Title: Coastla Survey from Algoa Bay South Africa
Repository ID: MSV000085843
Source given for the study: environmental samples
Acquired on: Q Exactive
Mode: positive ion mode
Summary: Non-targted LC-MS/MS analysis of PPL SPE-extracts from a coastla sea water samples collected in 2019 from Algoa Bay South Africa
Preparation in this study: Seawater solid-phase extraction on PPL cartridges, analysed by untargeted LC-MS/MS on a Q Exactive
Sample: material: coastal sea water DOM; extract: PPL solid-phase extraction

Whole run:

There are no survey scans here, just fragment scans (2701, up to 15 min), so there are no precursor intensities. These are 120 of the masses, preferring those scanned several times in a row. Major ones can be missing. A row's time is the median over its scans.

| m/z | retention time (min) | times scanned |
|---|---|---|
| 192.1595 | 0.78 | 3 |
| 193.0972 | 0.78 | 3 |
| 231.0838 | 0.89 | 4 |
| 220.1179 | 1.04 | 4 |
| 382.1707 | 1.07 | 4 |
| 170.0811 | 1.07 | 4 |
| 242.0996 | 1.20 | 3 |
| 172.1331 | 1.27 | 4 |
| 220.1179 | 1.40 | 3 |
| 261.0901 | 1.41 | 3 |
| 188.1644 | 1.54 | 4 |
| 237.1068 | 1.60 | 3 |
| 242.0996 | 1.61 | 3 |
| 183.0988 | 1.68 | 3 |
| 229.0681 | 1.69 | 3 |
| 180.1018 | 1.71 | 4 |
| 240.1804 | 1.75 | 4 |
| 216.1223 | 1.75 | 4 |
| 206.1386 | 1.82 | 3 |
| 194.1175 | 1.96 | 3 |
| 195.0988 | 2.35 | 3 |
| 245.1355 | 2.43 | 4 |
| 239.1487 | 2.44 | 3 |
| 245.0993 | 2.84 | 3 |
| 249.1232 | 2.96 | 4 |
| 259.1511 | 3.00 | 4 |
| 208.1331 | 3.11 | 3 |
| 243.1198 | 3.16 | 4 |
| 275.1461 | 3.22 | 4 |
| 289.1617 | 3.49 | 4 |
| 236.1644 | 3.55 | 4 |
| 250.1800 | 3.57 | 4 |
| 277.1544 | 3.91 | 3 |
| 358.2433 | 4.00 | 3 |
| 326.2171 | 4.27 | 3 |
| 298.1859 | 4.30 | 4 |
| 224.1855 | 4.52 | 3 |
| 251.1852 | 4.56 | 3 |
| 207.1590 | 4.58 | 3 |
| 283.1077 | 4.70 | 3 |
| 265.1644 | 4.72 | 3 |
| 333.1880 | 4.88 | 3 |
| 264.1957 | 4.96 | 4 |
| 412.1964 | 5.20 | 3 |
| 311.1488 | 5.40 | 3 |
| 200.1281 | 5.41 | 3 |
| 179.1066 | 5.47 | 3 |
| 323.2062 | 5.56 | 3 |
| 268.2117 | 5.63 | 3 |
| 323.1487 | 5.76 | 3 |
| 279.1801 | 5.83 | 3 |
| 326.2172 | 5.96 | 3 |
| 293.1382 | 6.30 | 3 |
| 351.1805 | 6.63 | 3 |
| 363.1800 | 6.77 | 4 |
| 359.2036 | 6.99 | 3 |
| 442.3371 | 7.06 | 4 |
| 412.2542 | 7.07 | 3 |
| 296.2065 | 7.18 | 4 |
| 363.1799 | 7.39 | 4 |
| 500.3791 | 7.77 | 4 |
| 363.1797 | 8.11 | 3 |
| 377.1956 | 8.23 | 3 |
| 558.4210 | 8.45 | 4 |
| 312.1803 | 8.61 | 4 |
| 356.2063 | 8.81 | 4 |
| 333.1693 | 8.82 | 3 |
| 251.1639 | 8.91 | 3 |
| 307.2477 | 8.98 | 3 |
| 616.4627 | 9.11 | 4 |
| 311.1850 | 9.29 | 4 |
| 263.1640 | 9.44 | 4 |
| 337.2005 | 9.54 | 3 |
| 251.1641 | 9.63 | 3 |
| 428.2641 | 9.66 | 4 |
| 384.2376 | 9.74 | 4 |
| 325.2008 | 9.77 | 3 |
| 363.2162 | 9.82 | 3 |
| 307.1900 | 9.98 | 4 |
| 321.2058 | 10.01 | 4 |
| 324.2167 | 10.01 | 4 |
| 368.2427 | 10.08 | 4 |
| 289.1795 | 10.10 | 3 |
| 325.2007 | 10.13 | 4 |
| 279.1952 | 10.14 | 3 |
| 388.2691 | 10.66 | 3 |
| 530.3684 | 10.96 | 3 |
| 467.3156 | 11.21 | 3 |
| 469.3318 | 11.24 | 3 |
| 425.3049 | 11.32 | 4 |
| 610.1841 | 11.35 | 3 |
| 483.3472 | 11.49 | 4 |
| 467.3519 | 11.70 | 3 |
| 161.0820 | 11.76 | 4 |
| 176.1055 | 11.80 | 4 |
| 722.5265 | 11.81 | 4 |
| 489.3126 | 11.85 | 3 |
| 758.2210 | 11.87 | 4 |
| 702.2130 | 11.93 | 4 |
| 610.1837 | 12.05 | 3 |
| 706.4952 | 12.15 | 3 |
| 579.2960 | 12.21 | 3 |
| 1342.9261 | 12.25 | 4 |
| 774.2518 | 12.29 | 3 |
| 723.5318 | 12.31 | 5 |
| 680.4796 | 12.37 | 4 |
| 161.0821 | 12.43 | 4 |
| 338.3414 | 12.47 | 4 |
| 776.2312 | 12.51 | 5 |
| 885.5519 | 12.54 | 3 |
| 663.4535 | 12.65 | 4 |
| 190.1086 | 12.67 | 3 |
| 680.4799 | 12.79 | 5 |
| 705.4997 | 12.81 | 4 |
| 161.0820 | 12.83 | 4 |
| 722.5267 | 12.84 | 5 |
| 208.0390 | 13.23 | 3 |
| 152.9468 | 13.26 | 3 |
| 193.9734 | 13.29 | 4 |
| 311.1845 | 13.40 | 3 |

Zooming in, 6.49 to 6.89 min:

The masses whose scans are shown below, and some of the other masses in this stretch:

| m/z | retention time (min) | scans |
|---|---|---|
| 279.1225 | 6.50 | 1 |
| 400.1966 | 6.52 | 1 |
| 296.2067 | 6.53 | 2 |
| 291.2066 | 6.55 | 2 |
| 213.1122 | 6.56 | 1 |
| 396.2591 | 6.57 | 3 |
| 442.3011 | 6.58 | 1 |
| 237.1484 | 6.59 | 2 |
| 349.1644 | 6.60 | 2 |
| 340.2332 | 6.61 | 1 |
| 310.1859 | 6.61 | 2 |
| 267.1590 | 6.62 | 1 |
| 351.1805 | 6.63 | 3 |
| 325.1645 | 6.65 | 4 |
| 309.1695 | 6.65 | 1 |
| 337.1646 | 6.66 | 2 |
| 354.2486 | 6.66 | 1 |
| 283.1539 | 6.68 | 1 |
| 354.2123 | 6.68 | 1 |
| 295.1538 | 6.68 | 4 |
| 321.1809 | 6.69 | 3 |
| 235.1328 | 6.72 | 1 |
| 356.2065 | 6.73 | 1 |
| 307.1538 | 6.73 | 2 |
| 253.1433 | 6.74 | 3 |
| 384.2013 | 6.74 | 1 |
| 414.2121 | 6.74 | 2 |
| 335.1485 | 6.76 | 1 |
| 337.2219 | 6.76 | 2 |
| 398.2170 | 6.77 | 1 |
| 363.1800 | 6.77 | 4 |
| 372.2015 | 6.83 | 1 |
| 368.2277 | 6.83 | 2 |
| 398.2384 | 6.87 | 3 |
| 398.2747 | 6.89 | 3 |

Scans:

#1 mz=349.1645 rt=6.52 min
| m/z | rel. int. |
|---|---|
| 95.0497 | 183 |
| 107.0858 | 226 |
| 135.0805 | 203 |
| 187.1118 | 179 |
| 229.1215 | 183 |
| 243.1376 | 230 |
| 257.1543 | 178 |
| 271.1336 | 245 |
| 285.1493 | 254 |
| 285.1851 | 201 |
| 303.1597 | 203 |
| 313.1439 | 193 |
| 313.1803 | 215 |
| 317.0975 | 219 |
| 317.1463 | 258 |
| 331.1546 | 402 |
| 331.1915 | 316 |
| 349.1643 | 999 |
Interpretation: Likely formula C19H24O6 ([M+H]+, ion C19H25O6+).
Annotated peaks: 95.0497: C6H7O+ | 107.0858: C8H11+ | 135.0805: C9H11O+ | 187.1118: C13H15O+ | 229.1215: C15H17O2+ | 243.1376: C16H19O2+ | 257.1543: C17H21O2+ (loss of C2H4O4) | 271.1336: C17H19O3+ (loss of C2H6O3) | 285.1493: C18H21O3+ (loss of CH2O2 + H2O) | 303.1597: C18H23O4+ (loss of CH2O2) | 313.1439: C19H21O4+ (loss of 2 H2O) | 331.1546: C19H23O5+ (loss of H2O) | 349.1643: C19H25O6+ precursor

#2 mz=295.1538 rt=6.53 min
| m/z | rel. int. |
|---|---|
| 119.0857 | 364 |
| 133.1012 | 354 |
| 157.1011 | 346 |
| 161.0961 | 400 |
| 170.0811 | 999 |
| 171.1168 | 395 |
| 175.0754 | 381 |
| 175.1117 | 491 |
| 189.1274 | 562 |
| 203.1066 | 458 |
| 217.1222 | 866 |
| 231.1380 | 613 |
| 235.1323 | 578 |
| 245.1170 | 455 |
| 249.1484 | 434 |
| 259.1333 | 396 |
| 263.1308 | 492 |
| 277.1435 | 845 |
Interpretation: Losses from the precursor: H2O to 277.1435, CH2O2 to 249.1484, C2H4O2 to 235.1323, CH2O2 + H2O to 231.1380. Small ions: 171.1168 C13H15+, 157.1011 C12H13+, 119.0857 C9H11+.

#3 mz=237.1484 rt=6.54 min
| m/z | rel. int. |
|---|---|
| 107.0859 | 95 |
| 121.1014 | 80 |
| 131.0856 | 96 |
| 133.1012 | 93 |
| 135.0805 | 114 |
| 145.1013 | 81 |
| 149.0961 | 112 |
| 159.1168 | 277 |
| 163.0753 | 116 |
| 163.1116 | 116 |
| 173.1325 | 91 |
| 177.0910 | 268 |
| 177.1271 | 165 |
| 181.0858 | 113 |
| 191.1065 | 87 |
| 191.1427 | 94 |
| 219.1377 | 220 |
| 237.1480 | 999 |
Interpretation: Likely formula C14H20O3 ([M+H]+, ion C14H21O3+).
Annotated peaks: 107.0859: C8H11+ | 131.0856: C10H11+ | 135.0805: C9H11O+ | 145.1013: C11H13+ (loss of C3H8O3) | 149.0961: C10H13O+ (loss of C4H8O2) | 159.1168: C12H15+ (loss of C2H6O3) | 163.0753: C10H11O2+ (loss of C4H10O) | 163.1116: C11H15O+ (loss of C3H6O2) | 173.1325: C13H17+ (loss of CH2O2 + H2O) | 177.0910: C11H13O2+ (loss of C3H8O) | 177.1271: C12H17O+ (loss of C2H4O2) | 181.0858: C10H13O3+ (loss of C4H8) | 191.1065: C12H15O2+ (loss of C2H6O) | 191.1427: C13H19O+ (loss of CH2O2) | 219.1377: C14H19O2+ (loss of H2O) | 237.1480: C14H21O3+ precursor

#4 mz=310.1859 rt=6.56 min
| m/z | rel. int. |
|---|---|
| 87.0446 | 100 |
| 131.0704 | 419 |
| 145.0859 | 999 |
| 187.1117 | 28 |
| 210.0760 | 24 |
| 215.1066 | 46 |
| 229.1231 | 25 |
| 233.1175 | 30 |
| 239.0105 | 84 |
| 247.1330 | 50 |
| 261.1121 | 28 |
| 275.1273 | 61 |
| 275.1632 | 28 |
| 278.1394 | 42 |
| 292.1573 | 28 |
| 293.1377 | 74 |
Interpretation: Ranked ion formulas (unconfirmed): C13H28NO7+ 0.09. Small ions: 145.0859 C7H13O3+, 131.0704 C6H11O3+.

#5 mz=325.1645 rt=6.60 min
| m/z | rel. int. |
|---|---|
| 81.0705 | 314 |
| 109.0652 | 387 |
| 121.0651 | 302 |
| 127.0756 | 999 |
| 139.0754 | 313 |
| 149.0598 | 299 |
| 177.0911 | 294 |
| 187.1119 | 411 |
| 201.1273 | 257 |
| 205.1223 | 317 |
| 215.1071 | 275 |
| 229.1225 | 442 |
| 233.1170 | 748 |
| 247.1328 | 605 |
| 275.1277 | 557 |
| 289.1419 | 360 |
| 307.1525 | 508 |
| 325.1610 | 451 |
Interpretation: Likely formula C17H24O6 ([M+H]+, ion C17H25O6+).
Annotated peaks: 81.0705: C6H9+ | 109.0652: C7H9O+ | 121.0651: C8H9O+ | 127.0756: C7H11O2+ | 139.0754: C8H11O2+ | 149.0598: C9H9O2+ | 177.0911: C11H13O2+ | 187.1119: C13H15O+ | 201.1273: C14H17O+ | 205.1223: C13H17O2+ | 215.1071: C14H15O2+ | 229.1225: C15H17O2+ | 233.1170: C14H17O3+ (loss of C3H8O3) | 247.1328: C15H19O3+ (loss of C2H6O3) | 275.1277: C16H19O4+ | 325.1610: C17H25O6+ precursor

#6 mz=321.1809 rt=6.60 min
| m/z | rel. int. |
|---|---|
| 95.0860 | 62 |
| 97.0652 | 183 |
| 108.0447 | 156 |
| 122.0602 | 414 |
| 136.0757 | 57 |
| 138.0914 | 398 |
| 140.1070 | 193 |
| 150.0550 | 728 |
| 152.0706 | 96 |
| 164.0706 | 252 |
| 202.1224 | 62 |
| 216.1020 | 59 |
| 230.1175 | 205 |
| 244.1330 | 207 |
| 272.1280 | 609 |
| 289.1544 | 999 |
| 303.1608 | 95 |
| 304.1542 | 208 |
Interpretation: Likely formula C17H24N2O4 ([M+H]+, ion C17H25N2O4+).
Annotated peaks: 95.0860: C7H11+ | 97.0652: C6H9O+ | 108.0447: C6H6NO+ | 122.0602: C7H8NO+ | 136.0757: C8H10NO+ | 138.0914: C8H12NO+ | 140.1070: C8H14NO+ | 150.0550: C8H8NO2+ | 152.0706: C8H10NO2+ | 164.0706: C9H10NO2+ | 202.1224: C13H16NO+ | 216.1020: C13H14NO2+ | 230.1175: C14H16NO2+ (loss of C3H9NO2) | 244.1330: C15H18NO2+ (loss of C2H7NO2) | 272.1280: C16H18NO3+ | 289.1544: C16H21N2O3+ (loss of CH4O) | 304.1542: C17H22NO4+ (loss of NH3)

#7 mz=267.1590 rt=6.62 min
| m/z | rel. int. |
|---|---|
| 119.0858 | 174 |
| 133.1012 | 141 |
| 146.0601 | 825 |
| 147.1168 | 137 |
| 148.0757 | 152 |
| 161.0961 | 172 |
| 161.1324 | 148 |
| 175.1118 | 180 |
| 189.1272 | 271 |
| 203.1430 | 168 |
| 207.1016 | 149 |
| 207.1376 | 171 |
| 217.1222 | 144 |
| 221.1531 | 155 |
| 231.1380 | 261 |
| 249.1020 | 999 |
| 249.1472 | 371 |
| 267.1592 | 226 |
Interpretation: Likely formula C15H22O4 ([M+H]+, ion C15H23O4+).
Annotated peaks: 119.0858: C9H11+ | 147.1168: C11H15+ | 161.0961: C11H13O+ | 161.1324: C12H17+ | 175.1118: C12H15O+ (loss of C3H8O3) | 189.1272: C13H17O+ (loss of C2H6O3) | 203.1430: C14H19O+ (loss of CH2O2 + H2O) | 207.1016: C12H15O3+ (loss of C3H8O) | 207.1376: C13H19O2+ (loss of C2H4O2) | 217.1222: C14H17O2+ | 221.1531: C14H21O2+ (loss of CH2O2) | 231.1380: C15H19O2+ (loss of 2 H2O) | 267.1592: C15H23O4+ precursor

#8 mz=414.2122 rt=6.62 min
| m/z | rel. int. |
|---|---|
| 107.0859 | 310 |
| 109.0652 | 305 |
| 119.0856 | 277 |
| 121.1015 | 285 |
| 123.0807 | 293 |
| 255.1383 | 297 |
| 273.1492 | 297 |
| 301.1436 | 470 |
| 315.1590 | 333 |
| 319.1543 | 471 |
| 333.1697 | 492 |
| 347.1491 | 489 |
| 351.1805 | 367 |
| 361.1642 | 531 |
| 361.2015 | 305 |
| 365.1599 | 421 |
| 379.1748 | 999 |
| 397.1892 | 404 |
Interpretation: Likely formula C20H28O8 ([M+NH4]+, ion C20H32NO8+).
Annotated peaks: 107.0859: C8H11+ | 109.0652: C7H9O+ | 119.0856: C9H11+ | 123.0807: C8H11O+ | 255.1383: C17H19O2+ | 273.1492: C17H21O3+ | 301.1436: C18H21O4+ | 315.1590: C19H23O4+ | 319.1543: C18H23O5+ | 333.1697: C19H25O5+ | 347.1491: C19H23O6+ | 351.1805: C19H27O6+ (loss of CH5NO2) | 361.1642: C20H25O6+ (loss of 2 H2O + NH3) | 365.1599: C19H25O7+ | 379.1748: C20H27O7+ (loss of H2O + NH3)

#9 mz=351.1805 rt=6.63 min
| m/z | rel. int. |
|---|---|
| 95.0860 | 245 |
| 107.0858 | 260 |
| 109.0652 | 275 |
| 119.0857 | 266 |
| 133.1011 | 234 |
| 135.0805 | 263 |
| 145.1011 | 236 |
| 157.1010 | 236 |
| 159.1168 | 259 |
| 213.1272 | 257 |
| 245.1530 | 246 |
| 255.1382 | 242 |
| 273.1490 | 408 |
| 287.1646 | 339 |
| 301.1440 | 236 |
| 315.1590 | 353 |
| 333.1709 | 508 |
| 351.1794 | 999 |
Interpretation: Likely formula C19H26O6 ([M+H]+, ion C19H27O6+).
Annotated peaks: 95.0860: C7H11+ | 107.0858: C8H11+ | 109.0652: C7H9O+ | 119.0857: C9H11+ | 135.0805: C9H11O+ | 145.1011: C11H13+ | 157.1010: C12H13+ | 159.1168: C12H15+ | 213.1272: C15H17O+ | 245.1530: C16H21O2+ | 255.1382: C17H19O2+ | 273.1490: C17H21O3+ (loss of C2H6O3) | 287.1646: C18H23O3+ (loss of CH2O2 + H2O) | 301.1440: C18H21O4+ | 315.1590: C19H23O4+ (loss of 2 H2O) | 351.1794: C19H27O6+ precursor

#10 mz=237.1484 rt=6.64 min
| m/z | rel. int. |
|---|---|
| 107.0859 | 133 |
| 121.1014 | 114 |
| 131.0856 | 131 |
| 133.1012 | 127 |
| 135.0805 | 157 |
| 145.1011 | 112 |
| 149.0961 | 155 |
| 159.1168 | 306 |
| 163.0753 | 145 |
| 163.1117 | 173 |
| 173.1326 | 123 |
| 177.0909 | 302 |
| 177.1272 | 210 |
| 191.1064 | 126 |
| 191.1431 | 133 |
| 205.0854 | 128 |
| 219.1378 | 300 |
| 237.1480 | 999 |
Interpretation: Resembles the [M+H]+ spectrum of parthenolide (C=C1C(=O)OC2C1CCC(C)=CCCC1(C)OC21, m/z 249.1485); the precursor differs by -C. That gives C14H20O3 ([M+H]+). Treat the relationship as a lead only.
Annotated peaks: 107.0859: C8H11+ | 131.0856: C10H11+ | 135.0805: C9H11O+ | 145.1011: C11H13+ (loss of C3H8O3) | 149.0961: C10H13O+ (loss of C4H8O2) | 159.1168: C12H15+ (loss of C2H6O3) | 163.0753: C10H11O2+ (loss of C4H10O) | 163.1117: C11H15O+ (loss of C3H6O2) | 173.1326: C13H17+ (loss of CH2O2 + H2O) | 177.0909: C11H13O2+ (loss of C3H8O) | 177.1272: C12H17O+ (loss of C2H4O2) | 191.1064: C12H15O2+ (loss of C2H6O) | 191.1431: C13H19O+ (loss of CH2O2) | 219.1378: C14H19O2+ (loss of H2O) | 237.1480: C14H21O3+ precursor

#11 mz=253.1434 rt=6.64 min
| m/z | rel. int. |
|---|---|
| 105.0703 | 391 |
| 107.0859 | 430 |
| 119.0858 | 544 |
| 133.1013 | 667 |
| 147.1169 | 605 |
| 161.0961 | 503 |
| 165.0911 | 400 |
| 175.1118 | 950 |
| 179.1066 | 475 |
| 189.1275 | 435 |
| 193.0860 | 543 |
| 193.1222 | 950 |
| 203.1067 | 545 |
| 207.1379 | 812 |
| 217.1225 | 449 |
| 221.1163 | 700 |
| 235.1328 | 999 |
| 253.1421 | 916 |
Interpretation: Likely formula C14H20O4 ([M+H]+, ion C14H21O4+).
Annotated peaks: 105.0703: C8H9+ | 107.0859: C8H11+ | 119.0858: C9H11+ | 147.1169: C11H15+ | 161.0961: C11H13O+ (loss of C3H8O3) | 165.0911: C10H13O2+ (loss of C4H8O2) | 175.1118: C12H15O+ (loss of C2H6O3) | 179.1066: C11H15O2+ (loss of C3H6O2) | 189.1275: C13H17O+ (loss of CH2O2 + H2O) | 193.0860: C11H13O3+ (loss of C3H8O) | 193.1222: C12H17O2+ (loss of C2H4O2) | 203.1067: C13H15O2+ | 207.1379: C13H19O2+ (loss of CH2O2) | 217.1225: C14H17O2+ (loss of 2 H2O) | 221.1163: C13H17O3+ (loss of CH4O) | 235.1328: C14H19O3+ (loss of H2O) | 253.1421: C14H21O4+ precursor

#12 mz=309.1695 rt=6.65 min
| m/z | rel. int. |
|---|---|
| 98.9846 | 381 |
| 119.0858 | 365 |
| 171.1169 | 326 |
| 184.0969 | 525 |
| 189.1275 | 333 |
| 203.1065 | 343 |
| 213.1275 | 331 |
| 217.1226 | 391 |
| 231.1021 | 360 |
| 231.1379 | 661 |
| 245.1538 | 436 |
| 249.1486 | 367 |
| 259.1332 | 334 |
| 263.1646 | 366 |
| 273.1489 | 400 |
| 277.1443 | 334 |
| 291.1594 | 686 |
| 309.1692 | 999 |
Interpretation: Composition C17H25O5+; not identified further.
Annotated peaks: 119.0858: C9H11+ | 171.1169: C13H15+ | 189.1275: C13H17O+ | 203.1065: C13H15O2+ | 213.1275: C15H17O+ | 217.1226: C14H17O2+ (loss of C3H8O3) | 231.1021: C14H15O3+ | 231.1379: C15H19O2+ (loss of C2H6O3) | 245.1538: C16H21O2+ (loss of CH2O2 + H2O) | 249.1486: C15H21O3+ (loss of C2H4O2) | 259.1332: C16H19O3+ | 263.1646: C16H23O3+ (loss of CH2O2) | 273.1489: C17H21O3+ (loss of 2 H2O) | 277.1443: C16H21O4+ (loss of CH4O) | 291.1594: C17H23O4+ (loss of H2O) | 309.1692: C17H25O5+ precursor

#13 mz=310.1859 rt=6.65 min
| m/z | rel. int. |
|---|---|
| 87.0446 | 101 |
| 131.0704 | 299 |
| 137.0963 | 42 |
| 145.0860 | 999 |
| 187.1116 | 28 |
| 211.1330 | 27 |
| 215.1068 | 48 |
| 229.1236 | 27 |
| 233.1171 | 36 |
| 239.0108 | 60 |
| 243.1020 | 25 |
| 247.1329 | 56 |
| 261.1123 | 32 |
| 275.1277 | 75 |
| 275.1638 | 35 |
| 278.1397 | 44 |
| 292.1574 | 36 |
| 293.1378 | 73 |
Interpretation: Likely formula C13H24O7 ([M+NH4]+, ion C13H28NO7+).
Annotated peaks: 87.0446: C4H7O2+ | 131.0704: C6H11O3+ | 137.0963: C9H13O+ | 145.0860: C7H13O3+

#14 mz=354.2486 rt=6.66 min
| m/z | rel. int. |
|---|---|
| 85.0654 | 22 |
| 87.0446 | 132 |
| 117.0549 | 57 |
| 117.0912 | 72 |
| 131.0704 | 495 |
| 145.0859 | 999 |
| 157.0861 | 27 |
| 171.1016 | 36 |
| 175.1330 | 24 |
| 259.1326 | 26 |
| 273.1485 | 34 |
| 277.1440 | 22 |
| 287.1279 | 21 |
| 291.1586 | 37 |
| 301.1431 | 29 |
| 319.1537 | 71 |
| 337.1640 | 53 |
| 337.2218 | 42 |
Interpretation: Likely formula C16H32O7 ([M+NH4]+, ion C16H36NO7+).
Annotated peaks: 87.0446: C4H7O2+ | 117.0549: C5H9O3+ | 117.0912: C6H13O2+ | 131.0704: C6H11O3+ | 145.0859: C7H13O3+ | 337.2218: C16H33O7+ (loss of NH3)

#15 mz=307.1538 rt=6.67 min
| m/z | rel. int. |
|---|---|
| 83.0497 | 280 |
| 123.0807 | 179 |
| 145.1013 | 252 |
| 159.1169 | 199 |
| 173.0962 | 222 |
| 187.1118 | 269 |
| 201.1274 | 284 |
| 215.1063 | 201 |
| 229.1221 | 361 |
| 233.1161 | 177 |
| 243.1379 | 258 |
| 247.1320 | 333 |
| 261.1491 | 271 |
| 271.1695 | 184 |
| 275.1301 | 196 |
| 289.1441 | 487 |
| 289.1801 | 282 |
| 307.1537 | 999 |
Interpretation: Composition C17H23O5+; not identified further.
Candidates for C17H22O5 [M+H]+, with the chance of each: Tenulin, CC1CC2OC(=O)C3(C)C2C(OC3(C)O)C2(C)C(=O)C=CC12 (12%) | other (88%)
Annotated peaks: 83.0497: C5H7O+ | 123.0807: C8H11O+ | 145.1013: C11H13+ | 159.1169: C12H15+ | 173.0962: C12H13O+ | 187.1118: C13H15O+ | 201.1274: C14H17O+ | 215.1063: C14H15O2+ (loss of C3H8O3) | 229.1221: C15H17O2+ (loss of C2H6O3) | 243.1379: C16H19O2+ (loss of CH2O2 + H2O) | 247.1320: C15H19O3+ (loss of C2H4O2) | 261.1491: C16H21O3+ (loss of CH2O2) | 289.1441: C17H21O4+ (loss of H2O) | 307.1537: C17H23O5+ precursor

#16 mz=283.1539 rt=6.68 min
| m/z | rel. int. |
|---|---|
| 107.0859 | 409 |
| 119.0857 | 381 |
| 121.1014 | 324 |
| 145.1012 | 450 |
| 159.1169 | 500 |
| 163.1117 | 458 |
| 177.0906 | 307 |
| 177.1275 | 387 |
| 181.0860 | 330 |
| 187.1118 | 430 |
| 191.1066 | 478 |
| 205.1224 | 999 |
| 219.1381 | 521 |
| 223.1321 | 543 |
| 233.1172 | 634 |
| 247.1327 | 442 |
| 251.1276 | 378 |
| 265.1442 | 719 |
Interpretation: Likely formula C15H22O5 ([M+H]+, ion C15H23O5+).
Annotated peaks: 107.0859: C8H11+ | 119.0857: C9H11+ | 145.1012: C11H13+ | 159.1169: C12H15+ | 163.1117: C11H15O+ | 177.0906: C11H13O2+ | 177.1275: C12H17O+ | 181.0860: C10H13O3+ | 187.1118: C13H15O+ | 191.1066: C12H15O2+ (loss of C3H8O3) | 205.1224: C13H17O2+ (loss of C2H6O3) | 219.1381: C14H19O2+ (loss of CH2O2 + H2O) | 223.1321: C13H19O3+ (loss of C2H4O2) | 233.1172: C14H17O3+ | 247.1327: C15H19O3+ (loss of 2 H2O) | 251.1276: C14H19O4+ (loss of CH4O) | 265.1442: C15H21O4+ (loss of H2O)

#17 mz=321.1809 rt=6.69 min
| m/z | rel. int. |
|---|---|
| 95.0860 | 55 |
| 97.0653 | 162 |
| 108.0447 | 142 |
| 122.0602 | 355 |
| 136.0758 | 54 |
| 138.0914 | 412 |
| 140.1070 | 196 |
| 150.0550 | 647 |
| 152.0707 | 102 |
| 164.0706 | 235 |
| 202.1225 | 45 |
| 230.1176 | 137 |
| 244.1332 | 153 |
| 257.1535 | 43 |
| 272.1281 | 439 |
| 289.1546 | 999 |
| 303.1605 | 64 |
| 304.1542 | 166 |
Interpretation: Likely formula C17H24N2O4 ([M+H]+, ion C17H25N2O4+).
Annotated peaks: 95.0860: C7H11+ | 97.0653: C6H9O+ | 108.0447: C6H6NO+ | 122.0602: C7H8NO+ | 136.0758: C8H10NO+ | 138.0914: C8H12NO+ | 140.1070: C8H14NO+ | 150.0550: C8H8NO2+ | 152.0707: C8H10NO2+ | 164.0706: C9H10NO2+ | 202.1225: C13H16NO+ | 230.1176: C14H16NO2+ (loss of C3H9NO2) | 244.1332: C15H18NO2+ (loss of C2H7NO2) | 272.1281: C16H18NO3+ | 289.1546: C16H21N2O3+ (loss of CH4O) | 304.1542: C17H22NO4+ (loss of NH3)

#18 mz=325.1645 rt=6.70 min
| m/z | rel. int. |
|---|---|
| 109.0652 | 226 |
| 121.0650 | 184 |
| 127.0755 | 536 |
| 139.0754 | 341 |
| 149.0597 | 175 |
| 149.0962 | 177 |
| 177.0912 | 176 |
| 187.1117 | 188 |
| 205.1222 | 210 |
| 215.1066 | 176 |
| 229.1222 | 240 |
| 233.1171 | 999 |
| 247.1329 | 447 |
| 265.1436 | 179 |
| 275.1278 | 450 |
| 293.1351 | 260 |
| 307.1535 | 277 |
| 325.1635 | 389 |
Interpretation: Likely formula C17H24O6 ([M+H]+, ion C17H25O6+).
Annotated peaks: 109.0652: C7H9O+ | 121.0650: C8H9O+ | 127.0755: C7H11O2+ | 139.0754: C8H11O2+ | 149.0597: C9H9O2+ | 149.0962: C10H13O+ | 177.0912: C11H13O2+ | 187.1117: C13H15O+ | 205.1222: C13H17O2+ | 215.1066: C14H15O2+ | 229.1222: C15H17O2+ | 233.1171: C14H17O3+ (loss of C3H8O3) | 247.1329: C15H19O3+ (loss of C2H6O3) | 265.1436: C15H21O4+ (loss of C2H4O2) | 275.1278: C16H19O4+ | 307.1535: C17H23O5+ (loss of H2O) | 325.1635: C17H25O6+ precursor

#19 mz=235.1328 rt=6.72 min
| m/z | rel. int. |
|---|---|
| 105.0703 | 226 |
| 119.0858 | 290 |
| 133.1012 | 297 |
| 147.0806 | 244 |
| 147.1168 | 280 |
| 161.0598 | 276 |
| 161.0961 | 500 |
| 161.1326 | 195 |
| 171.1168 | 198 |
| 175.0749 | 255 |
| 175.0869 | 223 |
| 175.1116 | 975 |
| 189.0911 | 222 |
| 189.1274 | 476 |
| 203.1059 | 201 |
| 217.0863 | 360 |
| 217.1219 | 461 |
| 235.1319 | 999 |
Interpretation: Composition C14H19O3+; not identified further.
Annotated peaks: 105.0703: C8H9+ | 119.0858: C9H11+ | 147.0806: C10H11O+ (loss of C4H8O2) | 147.1168: C11H15+ (loss of C3H4O3) | 161.0598: C10H9O2+ (loss of C4H10O) | 161.0961: C11H13O+ (loss of C3H6O2) | 161.1326: C12H17+ (loss of C2H2O3) | 171.1168: C13H15+ (loss of CH2O2 + H2O) | 175.0749: C11H11O2+ (loss of C3H8O) | 175.1116: C12H15O+ (loss of C2H4O2) | 189.0911: C12H13O2+ (loss of C2H6O) | 189.1274: C13H17O+ (loss of CH2O2) | 203.1059: C13H15O2+ (loss of CH4O) | 217.1219: C14H17O2+ (loss of H2O) | 235.1319: C14H19O3+ precursor

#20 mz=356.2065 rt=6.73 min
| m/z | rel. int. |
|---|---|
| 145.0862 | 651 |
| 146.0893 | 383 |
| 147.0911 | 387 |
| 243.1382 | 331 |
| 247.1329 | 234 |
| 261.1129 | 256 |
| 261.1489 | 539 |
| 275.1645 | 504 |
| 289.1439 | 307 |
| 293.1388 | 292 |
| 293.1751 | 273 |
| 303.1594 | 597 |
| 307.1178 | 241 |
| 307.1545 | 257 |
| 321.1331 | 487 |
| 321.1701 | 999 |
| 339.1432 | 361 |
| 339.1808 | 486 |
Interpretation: Likely formula C18H26O6 ([M+NH4]+, ion C18H30NO6+).
Annotated peaks: 145.0862: C7H13O3+ | 243.1382: C16H19O2+ | 247.1329: C15H19O3+ | 261.1129: C15H17O4+ | 261.1489: C16H21O3+ | 275.1645: C17H23O3+ | 289.1439: C17H21O4+ | 293.1388: C16H21O5+ | 293.1751: C17H25O4+ (loss of CH5NO2) | 303.1594: C18H23O4+ (loss of 2 H2O + NH3) | 307.1545: C17H23O5+ | 321.1701: C18H25O5+ (loss of H2O + NH3) | 339.1808: C18H27O6+ (loss of NH3)

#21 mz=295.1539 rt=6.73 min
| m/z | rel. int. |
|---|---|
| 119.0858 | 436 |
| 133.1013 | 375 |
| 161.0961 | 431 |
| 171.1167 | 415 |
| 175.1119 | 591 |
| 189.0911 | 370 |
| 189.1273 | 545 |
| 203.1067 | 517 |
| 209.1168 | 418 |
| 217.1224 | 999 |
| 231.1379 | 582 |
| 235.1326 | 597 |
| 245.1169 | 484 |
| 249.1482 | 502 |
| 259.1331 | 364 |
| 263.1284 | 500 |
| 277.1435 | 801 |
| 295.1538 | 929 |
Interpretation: Likely formula C16H22O5 ([M+H]+, ion C16H23O5+).
Annotated peaks: 119.0858: C9H11+ | 161.0961: C11H13O+ | 171.1167: C13H15+ | 175.1119: C12H15O+ | 189.0911: C12H13O2+ | 189.1273: C13H17O+ | 203.1067: C13H15O2+ (loss of C3H8O3) | 209.1168: C12H17O3+ (loss of C4H6O2) | 217.1224: C14H17O2+ (loss of C2H6O3) | 231.1379: C15H19O2+ (loss of CH2O2 + H2O) | 235.1326: C14H19O3+ (loss of C2H4O2) | 245.1169: C15H17O3+ | 249.1482: C15H21O3+ (loss of CH2O2) | 259.1331: C16H19O3+ (loss of 2 H2O) | 263.1284: C15H19O4+ (loss of CH4O) | 277.1435: C16H21O4+ (loss of H2O) | 295.1538: C16H23O5+ precursor

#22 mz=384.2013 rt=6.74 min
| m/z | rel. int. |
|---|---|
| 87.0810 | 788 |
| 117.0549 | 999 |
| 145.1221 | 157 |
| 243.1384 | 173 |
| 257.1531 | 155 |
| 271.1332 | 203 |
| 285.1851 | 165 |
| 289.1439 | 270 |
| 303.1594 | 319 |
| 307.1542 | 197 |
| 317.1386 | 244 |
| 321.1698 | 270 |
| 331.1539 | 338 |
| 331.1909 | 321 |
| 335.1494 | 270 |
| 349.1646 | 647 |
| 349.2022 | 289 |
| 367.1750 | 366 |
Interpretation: Likely formula C19H26O7 ([M+NH4]+, ion C19H30NO7+).
Annotated peaks: 87.0810: C5H11O+ | 117.0549: C5H9O3+ | 145.1221: C8H17O2+ | 243.1384: C16H19O2+ | 257.1531: C17H21O2+ | 271.1332: C17H19O3+ | 289.1439: C17H21O4+ | 303.1594: C18H23O4+ | 307.1542: C17H23O5+ (loss of C2H7NO2) | 317.1386: C18H21O5+ | 321.1698: C18H25O5+ (loss of CH5NO2) | 331.1539: C19H23O5+ (loss of 2 H2O + NH3) | 335.1494: C18H23O6+ | 349.1646: C19H25O6+ (loss of H2O + NH3) | 367.1750: C19H27O7+ (loss of NH3)

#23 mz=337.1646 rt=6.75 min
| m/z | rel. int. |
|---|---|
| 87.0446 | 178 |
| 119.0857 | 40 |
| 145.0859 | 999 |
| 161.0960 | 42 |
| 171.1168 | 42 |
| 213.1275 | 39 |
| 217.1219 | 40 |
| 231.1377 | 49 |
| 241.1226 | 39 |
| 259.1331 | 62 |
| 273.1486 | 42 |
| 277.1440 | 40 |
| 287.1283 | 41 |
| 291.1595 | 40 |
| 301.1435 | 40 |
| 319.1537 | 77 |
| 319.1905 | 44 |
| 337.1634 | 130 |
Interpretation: Likely formula C18H24O6 ([M+H]+, ion C18H25O6+).
Annotated peaks: 87.0446: C4H7O2+ | 145.0859: C7H13O3+ | 161.0960: C11H13O+ | 171.1168: C13H15+ | 217.1219: C14H17O2+ | 231.1377: C15H19O2+ | 259.1331: C16H19O3+ (loss of C2H6O3) | 273.1486: C17H21O3+ (loss of CH2O2 + H2O) | 277.1440: C16H21O4+ (loss of C2H4O2) | 287.1283: C17H19O4+ | 291.1595: C17H23O4+ (loss of CH2O2) | 301.1435: C18H21O4+ (loss of 2 H2O) | 319.1537: C18H23O5+ (loss of H2O) | 337.1634: C18H25O6+ precursor

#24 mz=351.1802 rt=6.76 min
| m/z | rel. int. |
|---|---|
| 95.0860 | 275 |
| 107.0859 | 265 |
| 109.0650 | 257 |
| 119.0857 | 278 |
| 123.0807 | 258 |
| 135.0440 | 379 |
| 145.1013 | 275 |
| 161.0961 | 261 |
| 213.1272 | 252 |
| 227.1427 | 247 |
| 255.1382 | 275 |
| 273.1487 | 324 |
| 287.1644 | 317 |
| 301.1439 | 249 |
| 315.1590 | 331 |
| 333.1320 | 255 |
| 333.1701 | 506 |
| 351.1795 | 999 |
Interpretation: Likely formula C19H26O6 ([M+H]+, ion C19H27O6+).
Annotated peaks: 95.0860: C7H11+ | 107.0859: C8H11+ | 109.0650: C7H9O+ | 119.0857: C9H11+ | 123.0807: C8H11O+ | 135.0440: C8H7O2+ | 145.1013: C11H13+ | 161.0961: C11H13O+ | 213.1272: C15H17O+ | 227.1427: C16H19O+ | 255.1382: C17H19O2+ | 273.1487: C17H21O3+ (loss of C2H6O3) | 287.1644: C18H23O3+ (loss of CH2O2 + H2O) | 301.1439: C18H21O4+ | 315.1590: C19H23O4+ (loss of 2 H2O) | 333.1701: C19H25O5+ (loss of H2O) | 351.1795: C19H27O6+ precursor

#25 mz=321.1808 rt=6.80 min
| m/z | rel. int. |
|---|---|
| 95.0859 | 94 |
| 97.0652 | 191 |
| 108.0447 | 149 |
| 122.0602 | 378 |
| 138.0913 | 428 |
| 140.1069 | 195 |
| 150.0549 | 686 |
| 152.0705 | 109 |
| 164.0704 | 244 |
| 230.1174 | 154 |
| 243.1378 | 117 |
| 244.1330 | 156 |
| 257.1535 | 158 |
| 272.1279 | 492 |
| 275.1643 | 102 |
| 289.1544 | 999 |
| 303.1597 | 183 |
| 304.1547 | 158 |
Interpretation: Likely formula C17H24N2O4 ([M+H]+, ion C17H25N2O4+).
Annotated peaks: 95.0859: C7H11+ | 97.0652: C6H9O+ | 108.0447: C6H6NO+ | 122.0602: C7H8NO+ | 138.0913: C8H12NO+ | 140.1069: C8H14NO+ | 150.0549: C8H8NO2+ | 152.0705: C8H10NO2+ | 164.0704: C9H10NO2+ | 230.1174: C14H16NO2+ (loss of C3H9NO2) | 243.1378: C16H19O2+ (loss of CH6N2O2) | 244.1330: C15H18NO2+ (loss of C2H7NO2) | 272.1279: C16H18NO3+ | 289.1544: C16H21N2O3+ (loss of CH4O) | 304.1547: C17H22NO4+ (loss of NH3)

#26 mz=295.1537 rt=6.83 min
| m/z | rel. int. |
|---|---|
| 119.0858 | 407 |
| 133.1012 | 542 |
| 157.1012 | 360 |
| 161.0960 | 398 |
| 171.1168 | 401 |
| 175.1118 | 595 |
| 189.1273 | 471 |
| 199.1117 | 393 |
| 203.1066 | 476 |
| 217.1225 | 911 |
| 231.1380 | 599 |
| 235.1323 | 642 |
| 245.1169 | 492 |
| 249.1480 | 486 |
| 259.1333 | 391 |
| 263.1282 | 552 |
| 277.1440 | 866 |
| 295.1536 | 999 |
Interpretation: Composition C16H23O5+; not identified further.
Annotated peaks: 119.0858: C9H11+ | 157.1012: C12H13+ | 161.0960: C11H13O+ | 171.1168: C13H15+ | 175.1118: C12H15O+ | 189.1273: C13H17O+ | 199.1117: C14H15O+ | 203.1066: C13H15O2+ (loss of C3H8O3) | 217.1225: C14H17O2+ (loss of C2H6O3) | 231.1380: C15H19O2+ (loss of CH2O2 + H2O) | 235.1323: C14H19O3+ (loss of C2H4O2) | 245.1169: C15H17O3+ | 249.1480: C15H21O3+ (loss of CH2O2) | 259.1333: C16H19O3+ (loss of 2 H2O) | 263.1282: C15H19O4+ (loss of CH4O) | 277.1440: C16H21O4+ (loss of H2O) | 295.1536: C16H23O5+ precursor

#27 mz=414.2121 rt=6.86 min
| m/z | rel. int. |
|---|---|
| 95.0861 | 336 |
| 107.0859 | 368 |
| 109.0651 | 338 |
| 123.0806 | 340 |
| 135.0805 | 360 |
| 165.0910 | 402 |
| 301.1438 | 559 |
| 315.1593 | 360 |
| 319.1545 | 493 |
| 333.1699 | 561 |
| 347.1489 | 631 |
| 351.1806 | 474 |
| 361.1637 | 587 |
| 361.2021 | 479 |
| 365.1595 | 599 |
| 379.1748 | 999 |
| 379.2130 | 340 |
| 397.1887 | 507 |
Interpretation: Likely formula C20H28O8 ([M+NH4]+, ion C20H32NO8+).
Annotated peaks: 95.0861: C7H11+ | 107.0859: C8H11+ | 109.0651: C7H9O+ | 123.0806: C8H11O+ | 135.0805: C9H11O+ | 165.0910: C10H13O2+ | 301.1438: C18H21O4+ | 315.1593: C19H23O4+ | 319.1545: C18H23O5+ | 333.1699: C19H25O5+ | 347.1489: C19H23O6+ | 351.1806: C19H27O6+ (loss of CH5NO2) | 361.1637: C20H25O6+ (loss of 2 H2O + NH3) | 365.1595: C19H25O7+ | 379.1748: C20H27O7+ (loss of H2O + NH3)

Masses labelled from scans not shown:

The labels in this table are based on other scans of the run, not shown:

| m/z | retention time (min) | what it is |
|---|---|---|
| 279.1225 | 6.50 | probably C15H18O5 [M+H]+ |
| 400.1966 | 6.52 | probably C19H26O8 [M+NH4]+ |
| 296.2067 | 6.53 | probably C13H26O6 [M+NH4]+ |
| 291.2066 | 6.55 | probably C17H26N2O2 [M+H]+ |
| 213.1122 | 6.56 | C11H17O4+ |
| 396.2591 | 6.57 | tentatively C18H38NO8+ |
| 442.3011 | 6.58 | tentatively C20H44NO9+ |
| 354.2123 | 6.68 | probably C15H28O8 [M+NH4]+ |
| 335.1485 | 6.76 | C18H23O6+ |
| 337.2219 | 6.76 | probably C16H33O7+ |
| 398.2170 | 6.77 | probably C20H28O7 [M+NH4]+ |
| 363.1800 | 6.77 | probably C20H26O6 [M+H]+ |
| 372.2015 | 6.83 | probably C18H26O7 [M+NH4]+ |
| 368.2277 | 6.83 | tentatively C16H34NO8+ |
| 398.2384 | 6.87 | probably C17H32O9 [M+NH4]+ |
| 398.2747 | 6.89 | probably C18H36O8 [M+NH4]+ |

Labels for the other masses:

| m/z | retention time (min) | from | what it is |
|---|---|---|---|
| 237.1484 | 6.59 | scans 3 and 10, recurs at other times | probably C14H20O3 [M+H]+ (perhaps background, or a peak's tail) |
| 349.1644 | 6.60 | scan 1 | probably C19H24O6 [M+H]+ |
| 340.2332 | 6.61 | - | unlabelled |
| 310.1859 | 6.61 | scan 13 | probably C13H24O7 [M+NH4]+ |
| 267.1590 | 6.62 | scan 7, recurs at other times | probably C15H22O4 [M+H]+ (perhaps background, or a peak's tail) |
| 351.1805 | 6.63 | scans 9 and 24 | probably C19H26O6 [M+H]+ |
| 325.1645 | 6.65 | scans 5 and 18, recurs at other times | probably C17H24O6 [M+H]+ (perhaps background, or a peak's tail) |
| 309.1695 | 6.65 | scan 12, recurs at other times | C17H25O5+ (perhaps background, or a peak's tail) |
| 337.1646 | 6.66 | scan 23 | probably C18H24O6 [M+H]+ |
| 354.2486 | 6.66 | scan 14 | probably C16H32O7 [M+NH4]+ |
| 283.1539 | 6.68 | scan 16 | probably C15H22O5 [M+H]+ |
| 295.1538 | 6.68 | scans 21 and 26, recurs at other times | probably C16H22O5 [M+H]+ (perhaps background, or a peak's tail) |
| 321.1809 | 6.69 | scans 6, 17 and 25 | probably C17H24N2O4 [M+H]+ |
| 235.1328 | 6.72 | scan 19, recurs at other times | C14H19O3+ (perhaps background, or a peak's tail) |
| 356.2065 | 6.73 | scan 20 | probably C18H26O6 [M+NH4]+ |
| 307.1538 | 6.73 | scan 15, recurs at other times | C17H23O5+ (perhaps background, or a peak's tail) |
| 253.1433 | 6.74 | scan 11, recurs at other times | probably C14H20O4 [M+H]+ (perhaps background, or a peak's tail) |
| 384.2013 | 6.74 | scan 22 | probably C19H26O7 [M+NH4]+ |
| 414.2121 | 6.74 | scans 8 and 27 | probably C20H28O8 [M+NH4]+ |